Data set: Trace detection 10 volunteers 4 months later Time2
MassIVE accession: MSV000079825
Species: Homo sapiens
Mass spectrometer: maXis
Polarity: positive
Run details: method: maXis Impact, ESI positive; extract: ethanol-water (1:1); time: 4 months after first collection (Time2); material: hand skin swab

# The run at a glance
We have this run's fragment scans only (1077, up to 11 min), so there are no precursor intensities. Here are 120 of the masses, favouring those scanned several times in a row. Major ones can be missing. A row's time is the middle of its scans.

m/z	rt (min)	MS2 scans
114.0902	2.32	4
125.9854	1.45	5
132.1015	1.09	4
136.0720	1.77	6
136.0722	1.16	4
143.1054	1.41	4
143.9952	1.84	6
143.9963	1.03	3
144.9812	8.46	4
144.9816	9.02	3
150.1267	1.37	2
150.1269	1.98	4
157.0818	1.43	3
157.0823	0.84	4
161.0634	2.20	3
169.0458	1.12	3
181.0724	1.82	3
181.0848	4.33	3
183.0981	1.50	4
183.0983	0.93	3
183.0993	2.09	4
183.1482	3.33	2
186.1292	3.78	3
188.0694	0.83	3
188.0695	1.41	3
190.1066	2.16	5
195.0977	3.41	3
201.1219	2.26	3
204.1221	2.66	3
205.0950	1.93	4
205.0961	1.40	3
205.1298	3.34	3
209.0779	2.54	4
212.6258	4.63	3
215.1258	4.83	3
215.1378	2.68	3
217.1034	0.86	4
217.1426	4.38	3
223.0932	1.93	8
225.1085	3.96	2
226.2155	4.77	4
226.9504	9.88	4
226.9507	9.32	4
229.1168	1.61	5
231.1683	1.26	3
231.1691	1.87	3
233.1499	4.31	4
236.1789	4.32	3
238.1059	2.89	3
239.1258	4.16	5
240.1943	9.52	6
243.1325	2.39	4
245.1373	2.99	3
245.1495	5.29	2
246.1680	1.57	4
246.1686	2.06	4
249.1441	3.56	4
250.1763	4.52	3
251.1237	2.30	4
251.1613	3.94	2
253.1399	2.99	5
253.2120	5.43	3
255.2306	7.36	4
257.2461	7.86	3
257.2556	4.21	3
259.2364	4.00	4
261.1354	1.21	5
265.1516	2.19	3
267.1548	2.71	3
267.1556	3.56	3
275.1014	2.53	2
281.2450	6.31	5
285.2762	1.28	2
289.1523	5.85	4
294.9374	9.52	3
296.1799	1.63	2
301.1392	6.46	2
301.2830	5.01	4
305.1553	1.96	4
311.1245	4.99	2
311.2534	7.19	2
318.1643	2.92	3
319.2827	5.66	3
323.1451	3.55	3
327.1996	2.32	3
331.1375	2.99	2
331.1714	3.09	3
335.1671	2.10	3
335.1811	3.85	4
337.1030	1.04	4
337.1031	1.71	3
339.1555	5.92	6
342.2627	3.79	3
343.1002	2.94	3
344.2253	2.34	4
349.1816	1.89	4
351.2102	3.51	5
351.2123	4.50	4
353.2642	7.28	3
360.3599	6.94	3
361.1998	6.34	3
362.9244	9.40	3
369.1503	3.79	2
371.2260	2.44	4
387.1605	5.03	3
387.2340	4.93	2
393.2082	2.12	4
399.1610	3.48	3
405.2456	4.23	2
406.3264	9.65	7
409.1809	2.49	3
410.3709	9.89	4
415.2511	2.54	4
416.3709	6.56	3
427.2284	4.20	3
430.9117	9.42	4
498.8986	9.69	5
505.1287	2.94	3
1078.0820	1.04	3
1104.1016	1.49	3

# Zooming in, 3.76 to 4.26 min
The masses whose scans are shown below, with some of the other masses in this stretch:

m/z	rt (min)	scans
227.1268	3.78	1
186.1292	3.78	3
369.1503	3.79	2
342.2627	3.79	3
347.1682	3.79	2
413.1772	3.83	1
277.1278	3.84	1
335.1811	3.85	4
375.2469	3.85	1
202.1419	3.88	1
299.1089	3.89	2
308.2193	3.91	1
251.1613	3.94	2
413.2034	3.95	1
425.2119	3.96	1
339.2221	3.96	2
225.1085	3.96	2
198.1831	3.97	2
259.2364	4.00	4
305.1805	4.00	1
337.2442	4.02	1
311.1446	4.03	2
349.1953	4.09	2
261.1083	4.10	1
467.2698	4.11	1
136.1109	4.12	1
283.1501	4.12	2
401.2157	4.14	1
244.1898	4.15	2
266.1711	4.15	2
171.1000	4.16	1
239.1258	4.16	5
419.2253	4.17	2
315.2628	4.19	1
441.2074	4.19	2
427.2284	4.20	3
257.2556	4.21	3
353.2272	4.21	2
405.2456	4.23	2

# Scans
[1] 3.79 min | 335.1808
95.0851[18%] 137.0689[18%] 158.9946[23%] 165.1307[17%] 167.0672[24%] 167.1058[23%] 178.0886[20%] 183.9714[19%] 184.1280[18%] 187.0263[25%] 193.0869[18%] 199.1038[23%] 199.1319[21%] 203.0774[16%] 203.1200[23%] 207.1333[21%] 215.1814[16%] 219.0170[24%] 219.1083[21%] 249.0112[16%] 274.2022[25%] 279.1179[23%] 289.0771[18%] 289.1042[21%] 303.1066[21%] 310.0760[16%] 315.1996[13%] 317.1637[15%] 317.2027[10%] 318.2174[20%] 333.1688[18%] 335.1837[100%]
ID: Tentative composition C17H28NaO5+. This spectrum alone may not be enough to confirm it. Much of the strong signal is not assigned to this ion.

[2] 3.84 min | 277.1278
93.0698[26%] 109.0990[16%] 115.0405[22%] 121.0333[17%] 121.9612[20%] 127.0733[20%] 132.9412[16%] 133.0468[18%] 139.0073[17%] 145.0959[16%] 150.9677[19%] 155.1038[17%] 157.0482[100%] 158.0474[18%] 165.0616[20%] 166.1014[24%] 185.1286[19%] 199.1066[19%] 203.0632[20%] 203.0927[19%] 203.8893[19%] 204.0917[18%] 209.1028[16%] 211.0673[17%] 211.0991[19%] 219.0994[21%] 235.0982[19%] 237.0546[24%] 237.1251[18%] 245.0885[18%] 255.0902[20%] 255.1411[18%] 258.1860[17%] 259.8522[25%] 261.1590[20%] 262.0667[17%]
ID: Tentatively Triethyl citrate, CCOC(=O)CC(O)(CC(=O)OCC)C(=O)OCC (C12H20O7, [M+H]+). Much of the strong signal is not assigned to this ion.

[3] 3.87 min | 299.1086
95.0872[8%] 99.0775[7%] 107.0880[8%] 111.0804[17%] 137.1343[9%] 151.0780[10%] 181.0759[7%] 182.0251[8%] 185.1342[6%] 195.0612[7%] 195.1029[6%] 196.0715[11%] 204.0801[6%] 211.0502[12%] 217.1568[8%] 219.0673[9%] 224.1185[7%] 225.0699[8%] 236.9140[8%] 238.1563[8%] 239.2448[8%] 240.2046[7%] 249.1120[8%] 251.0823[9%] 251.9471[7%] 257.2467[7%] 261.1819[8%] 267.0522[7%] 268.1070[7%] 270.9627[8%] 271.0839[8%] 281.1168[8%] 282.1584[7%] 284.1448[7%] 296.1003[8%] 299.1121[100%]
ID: Comes out with scan 2, and the two masses fit one molecule, C12H20O7, as [M+H]+ there and [M+Na]+ here. That would make the ion C12H20NaO7+.

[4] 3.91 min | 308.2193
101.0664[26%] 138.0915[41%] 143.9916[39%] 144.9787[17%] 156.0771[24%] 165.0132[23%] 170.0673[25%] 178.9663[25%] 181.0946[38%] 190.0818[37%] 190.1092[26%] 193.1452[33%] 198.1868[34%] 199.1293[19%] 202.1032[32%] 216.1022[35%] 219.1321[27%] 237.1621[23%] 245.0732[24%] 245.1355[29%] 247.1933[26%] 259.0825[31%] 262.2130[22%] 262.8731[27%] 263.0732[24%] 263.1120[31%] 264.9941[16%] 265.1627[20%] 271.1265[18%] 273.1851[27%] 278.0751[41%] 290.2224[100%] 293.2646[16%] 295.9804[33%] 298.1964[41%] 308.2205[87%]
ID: Tentative composition C18H30NO3+. This scan alone may not settle the call. Much of the strong signal is not assigned to this ion.

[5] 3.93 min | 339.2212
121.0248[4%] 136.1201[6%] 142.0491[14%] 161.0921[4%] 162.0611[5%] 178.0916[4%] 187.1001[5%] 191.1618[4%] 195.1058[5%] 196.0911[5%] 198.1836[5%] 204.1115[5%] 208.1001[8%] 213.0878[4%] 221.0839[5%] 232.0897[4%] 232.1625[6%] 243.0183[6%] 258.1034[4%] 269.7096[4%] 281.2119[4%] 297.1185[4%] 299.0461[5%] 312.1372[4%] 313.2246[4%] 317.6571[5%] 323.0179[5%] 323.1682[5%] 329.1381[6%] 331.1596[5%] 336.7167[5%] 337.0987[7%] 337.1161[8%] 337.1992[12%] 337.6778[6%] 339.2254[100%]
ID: Tentative composition C16H32N2NaO4+. Another ion of the same compound would help confirm this.

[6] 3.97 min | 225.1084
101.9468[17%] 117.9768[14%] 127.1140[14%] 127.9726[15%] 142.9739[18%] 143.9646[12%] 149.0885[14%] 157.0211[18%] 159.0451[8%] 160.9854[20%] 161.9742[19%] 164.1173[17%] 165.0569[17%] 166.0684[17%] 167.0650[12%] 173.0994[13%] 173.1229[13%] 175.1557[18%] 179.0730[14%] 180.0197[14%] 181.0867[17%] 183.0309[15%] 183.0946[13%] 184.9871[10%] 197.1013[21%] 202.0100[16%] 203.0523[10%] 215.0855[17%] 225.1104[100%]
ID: Tentative composition C10H18NaO4+. Another ion of the same compound would help confirm this. Much of the strong signal is not assigned to this ion.

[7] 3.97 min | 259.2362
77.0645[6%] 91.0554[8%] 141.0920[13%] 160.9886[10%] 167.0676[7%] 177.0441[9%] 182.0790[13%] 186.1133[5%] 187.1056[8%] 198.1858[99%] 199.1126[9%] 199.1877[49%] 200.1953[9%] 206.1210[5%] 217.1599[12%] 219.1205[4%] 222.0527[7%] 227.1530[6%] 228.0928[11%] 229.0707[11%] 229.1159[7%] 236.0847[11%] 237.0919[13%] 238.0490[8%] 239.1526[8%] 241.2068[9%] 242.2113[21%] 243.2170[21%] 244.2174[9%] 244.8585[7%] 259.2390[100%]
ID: Likely formula C14H30N2O2 ([M+H]+, ion C14H31N2O2+). This scan alone may not settle the call.
Candidates for C14H30N2O2 [M+H]+, with the chance of each:
- N-[2-(2-hydroxyethylamino)ethyl]decanamide, CCCCCCCCCC(=O)NCCNCCO: 0.38
- none of these: 0.62
Peak formulas, by exact mass:
- m/z 259.2390 C14H31N2O2+ precursor
- m/z 242.2113 C14H28NO2+ (loss of NH3)
- m/z 198.1858 C12H24NO+ (loss of C2H7NO)
- m/z 141.0920 C8H13O2+
- m/z 91.0554 C7H7+

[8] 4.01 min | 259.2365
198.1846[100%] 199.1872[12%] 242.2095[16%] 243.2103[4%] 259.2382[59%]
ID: Likely formula C14H30N2O2 ([M+H]+, ion C14H31N2O2+).
Candidates for C14H30N2O2 [M+H]+, with the chance of each:
- N-[2-(2-hydroxyethylamino)ethyl]decanamide, CCCCCCCCCC(=O)NCCNCCO: 0.42
- none of these: 0.58
Peak formulas, by exact mass:
- m/z 259.2382 C14H31N2O2+ precursor
- m/z 242.2095 C14H28NO2+ (loss of NH3)
- m/z 198.1846 C12H24NO+ (loss of C2H7NO)

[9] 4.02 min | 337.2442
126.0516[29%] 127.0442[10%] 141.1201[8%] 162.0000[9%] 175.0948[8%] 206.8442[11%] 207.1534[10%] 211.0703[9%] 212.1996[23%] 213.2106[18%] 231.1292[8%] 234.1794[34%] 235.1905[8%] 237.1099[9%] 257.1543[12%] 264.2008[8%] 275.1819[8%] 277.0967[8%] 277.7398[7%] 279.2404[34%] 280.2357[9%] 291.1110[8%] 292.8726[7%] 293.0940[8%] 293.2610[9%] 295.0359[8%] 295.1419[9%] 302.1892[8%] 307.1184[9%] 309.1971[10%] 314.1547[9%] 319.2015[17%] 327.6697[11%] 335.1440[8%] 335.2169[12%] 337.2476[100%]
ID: Composition C17H34N2NaO3+; not identified further. Another ion of the same compound would help confirm this.

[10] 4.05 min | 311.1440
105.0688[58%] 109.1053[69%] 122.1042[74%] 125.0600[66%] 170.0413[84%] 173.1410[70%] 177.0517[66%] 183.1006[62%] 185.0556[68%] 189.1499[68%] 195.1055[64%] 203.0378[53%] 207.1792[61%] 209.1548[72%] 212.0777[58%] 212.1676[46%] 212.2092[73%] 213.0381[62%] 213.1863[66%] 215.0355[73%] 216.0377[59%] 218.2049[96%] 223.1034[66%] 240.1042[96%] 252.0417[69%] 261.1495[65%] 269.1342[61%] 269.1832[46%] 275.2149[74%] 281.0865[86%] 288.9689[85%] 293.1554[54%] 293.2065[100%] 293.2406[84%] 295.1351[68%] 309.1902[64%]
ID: Tentative composition C14H24NaO6+. Another ion of the same compound would help confirm this. Much of the strong signal is not assigned to this ion.

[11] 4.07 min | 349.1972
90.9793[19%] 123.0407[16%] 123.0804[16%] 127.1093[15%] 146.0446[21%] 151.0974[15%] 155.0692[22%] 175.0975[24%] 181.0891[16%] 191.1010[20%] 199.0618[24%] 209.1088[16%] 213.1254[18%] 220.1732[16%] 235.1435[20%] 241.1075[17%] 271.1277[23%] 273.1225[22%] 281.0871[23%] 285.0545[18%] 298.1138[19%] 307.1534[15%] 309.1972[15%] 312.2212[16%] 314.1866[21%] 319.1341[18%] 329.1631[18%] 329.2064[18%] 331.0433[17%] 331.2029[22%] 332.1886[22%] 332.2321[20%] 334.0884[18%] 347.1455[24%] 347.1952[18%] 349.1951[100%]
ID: Tentative composition C18H30NaO5+. Another ion of the same compound would help confirm this. Much of the strong signal is not assigned to this ion.

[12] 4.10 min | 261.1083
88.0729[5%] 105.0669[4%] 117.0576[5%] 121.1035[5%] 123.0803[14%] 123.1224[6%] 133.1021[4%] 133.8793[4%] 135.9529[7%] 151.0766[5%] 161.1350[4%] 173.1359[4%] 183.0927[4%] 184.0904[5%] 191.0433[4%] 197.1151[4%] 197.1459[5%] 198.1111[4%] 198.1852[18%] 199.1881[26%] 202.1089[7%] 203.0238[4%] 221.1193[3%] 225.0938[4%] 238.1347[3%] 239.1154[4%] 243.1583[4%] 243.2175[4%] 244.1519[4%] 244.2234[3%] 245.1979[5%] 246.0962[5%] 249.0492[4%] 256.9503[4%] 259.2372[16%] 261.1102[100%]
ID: Tentative composition C13H18NaO4+. Another ion of the same compound would help confirm this.

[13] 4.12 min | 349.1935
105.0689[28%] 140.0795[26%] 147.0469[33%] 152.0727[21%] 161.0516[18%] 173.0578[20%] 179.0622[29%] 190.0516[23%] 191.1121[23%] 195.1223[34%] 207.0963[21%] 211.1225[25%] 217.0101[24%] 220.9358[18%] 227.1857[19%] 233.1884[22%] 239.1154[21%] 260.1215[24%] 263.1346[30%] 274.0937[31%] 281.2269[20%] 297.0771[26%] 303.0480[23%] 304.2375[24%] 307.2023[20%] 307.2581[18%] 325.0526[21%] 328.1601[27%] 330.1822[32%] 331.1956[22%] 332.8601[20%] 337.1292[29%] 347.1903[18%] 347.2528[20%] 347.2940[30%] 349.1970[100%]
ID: Tentative composition C18H30NaO5+. Another ion of the same compound would help confirm this. Much of the strong signal is not assigned to this ion.

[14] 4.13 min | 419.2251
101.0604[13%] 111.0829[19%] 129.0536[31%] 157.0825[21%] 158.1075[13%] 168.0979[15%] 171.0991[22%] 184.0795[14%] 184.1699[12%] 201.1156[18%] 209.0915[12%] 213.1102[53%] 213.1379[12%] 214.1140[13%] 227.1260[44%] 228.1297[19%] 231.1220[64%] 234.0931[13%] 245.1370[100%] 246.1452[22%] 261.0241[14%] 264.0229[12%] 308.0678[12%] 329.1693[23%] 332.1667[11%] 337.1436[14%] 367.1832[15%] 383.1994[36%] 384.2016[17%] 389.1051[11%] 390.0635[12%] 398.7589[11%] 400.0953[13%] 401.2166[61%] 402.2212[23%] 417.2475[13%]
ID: Tentative composition C20H35O9+. This scan alone may not settle the call.

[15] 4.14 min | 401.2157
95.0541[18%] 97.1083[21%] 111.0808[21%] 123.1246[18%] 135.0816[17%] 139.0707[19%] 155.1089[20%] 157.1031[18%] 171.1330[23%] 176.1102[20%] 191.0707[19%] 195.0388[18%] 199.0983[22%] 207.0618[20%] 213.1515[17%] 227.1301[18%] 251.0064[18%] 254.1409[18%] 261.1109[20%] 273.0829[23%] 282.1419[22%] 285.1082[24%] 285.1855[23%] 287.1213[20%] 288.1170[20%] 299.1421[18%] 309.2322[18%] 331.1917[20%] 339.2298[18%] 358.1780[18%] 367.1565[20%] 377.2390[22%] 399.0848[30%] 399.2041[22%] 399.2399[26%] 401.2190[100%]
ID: Tentative composition C20H33O8+. Another ion of the same compound would help confirm this. Much of the strong signal is not assigned to this ion.

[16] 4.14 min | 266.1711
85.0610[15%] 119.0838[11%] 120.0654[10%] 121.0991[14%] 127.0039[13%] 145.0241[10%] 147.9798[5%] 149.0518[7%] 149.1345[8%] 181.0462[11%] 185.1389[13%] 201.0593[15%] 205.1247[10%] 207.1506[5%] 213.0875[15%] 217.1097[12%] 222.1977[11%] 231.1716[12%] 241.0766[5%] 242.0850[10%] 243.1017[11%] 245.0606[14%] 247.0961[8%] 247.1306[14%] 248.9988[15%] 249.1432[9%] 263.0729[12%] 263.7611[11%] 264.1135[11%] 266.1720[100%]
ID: Tentative composition C13H25NNaO3+. Another ion of the same compound would help confirm this.

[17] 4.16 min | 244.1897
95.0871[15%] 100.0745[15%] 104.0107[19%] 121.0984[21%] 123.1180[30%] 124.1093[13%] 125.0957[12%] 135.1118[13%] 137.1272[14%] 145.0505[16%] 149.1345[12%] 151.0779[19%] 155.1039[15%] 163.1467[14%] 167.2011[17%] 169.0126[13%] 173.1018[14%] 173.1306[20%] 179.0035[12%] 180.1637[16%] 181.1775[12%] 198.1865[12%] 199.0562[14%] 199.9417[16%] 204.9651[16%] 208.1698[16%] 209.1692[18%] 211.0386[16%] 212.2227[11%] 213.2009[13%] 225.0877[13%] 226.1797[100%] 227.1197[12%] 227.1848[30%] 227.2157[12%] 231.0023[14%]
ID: Tentative composition C13H26NO3+. Much of the strong signal is not assigned to this ion.

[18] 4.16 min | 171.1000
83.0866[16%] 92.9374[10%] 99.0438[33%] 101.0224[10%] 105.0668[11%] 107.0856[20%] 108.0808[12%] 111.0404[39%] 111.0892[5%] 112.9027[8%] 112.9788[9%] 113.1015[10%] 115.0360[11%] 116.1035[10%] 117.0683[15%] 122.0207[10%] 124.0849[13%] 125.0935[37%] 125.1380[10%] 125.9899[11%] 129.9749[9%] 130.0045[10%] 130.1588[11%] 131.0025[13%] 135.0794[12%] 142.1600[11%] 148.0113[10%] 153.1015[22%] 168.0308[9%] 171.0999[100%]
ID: Composition C9H15O3+; not identified further. This scan alone may not settle the call.

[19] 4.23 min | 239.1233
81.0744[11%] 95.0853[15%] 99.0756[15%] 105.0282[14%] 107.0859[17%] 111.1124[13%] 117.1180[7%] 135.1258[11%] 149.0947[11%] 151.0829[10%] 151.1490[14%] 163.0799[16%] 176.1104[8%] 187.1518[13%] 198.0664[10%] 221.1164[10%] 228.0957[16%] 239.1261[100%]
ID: Tentative composition C11H20NaO4+. Another ion of the same compound would help confirm this.

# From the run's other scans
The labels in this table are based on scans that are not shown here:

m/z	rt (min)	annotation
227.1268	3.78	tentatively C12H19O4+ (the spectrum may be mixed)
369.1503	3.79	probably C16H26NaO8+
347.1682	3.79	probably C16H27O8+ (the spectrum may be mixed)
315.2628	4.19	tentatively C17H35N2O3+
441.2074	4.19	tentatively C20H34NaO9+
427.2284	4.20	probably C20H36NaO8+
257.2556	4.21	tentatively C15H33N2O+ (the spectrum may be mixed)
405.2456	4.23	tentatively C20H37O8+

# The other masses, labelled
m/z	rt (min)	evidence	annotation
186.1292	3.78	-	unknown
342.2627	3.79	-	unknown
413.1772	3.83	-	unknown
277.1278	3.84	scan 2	tentatively Triethyl citrate, C12H20O7 [M+H]+ (the spectrum may be mixed), usually a lab contaminant
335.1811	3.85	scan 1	tentatively C17H28NaO5+ (the spectrum may be mixed)
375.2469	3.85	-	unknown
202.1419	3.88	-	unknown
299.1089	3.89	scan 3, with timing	probably [M+Na]+ of the molecule that gives 277.1278 (tentatively Triethyl citrate), usually a lab contaminant
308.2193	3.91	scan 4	tentatively C18H30NO3+ (the spectrum may be mixed)
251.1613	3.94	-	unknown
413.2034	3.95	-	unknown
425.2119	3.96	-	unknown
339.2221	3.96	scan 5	tentatively C16H32N2NaO4+
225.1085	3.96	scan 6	tentatively C10H18NaO4+ (the spectrum may be mixed)
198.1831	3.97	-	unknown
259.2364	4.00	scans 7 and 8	probably C14H30N2O2 [M+H]+
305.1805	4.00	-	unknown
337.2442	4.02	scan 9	probably C17H34N2NaO3+
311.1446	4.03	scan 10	tentatively C14H24NaO6+ (the spectrum may be mixed)
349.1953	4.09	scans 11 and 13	tentatively C18H30NaO5+ (the spectrum may be mixed)
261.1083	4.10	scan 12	tentatively C13H18NaO4+
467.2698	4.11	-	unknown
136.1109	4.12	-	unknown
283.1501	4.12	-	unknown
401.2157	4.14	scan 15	tentatively C20H33O8+ (the spectrum may be mixed)
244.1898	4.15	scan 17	tentatively C13H26NO3+ (the spectrum may be mixed)
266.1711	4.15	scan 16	tentatively C13H25NNaO3+
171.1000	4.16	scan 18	probably C9H15O3+
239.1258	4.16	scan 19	tentatively C11H20NaO4+
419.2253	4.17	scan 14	tentatively C20H35O9+
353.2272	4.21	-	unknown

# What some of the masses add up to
- At 3.84 min, 2 masses probably come from one molecule, tentatively Triethyl citrate (C12H20O7), usually a lab contaminant: 277.1278 [M+H]+ and 299.1089 [M+Na]+.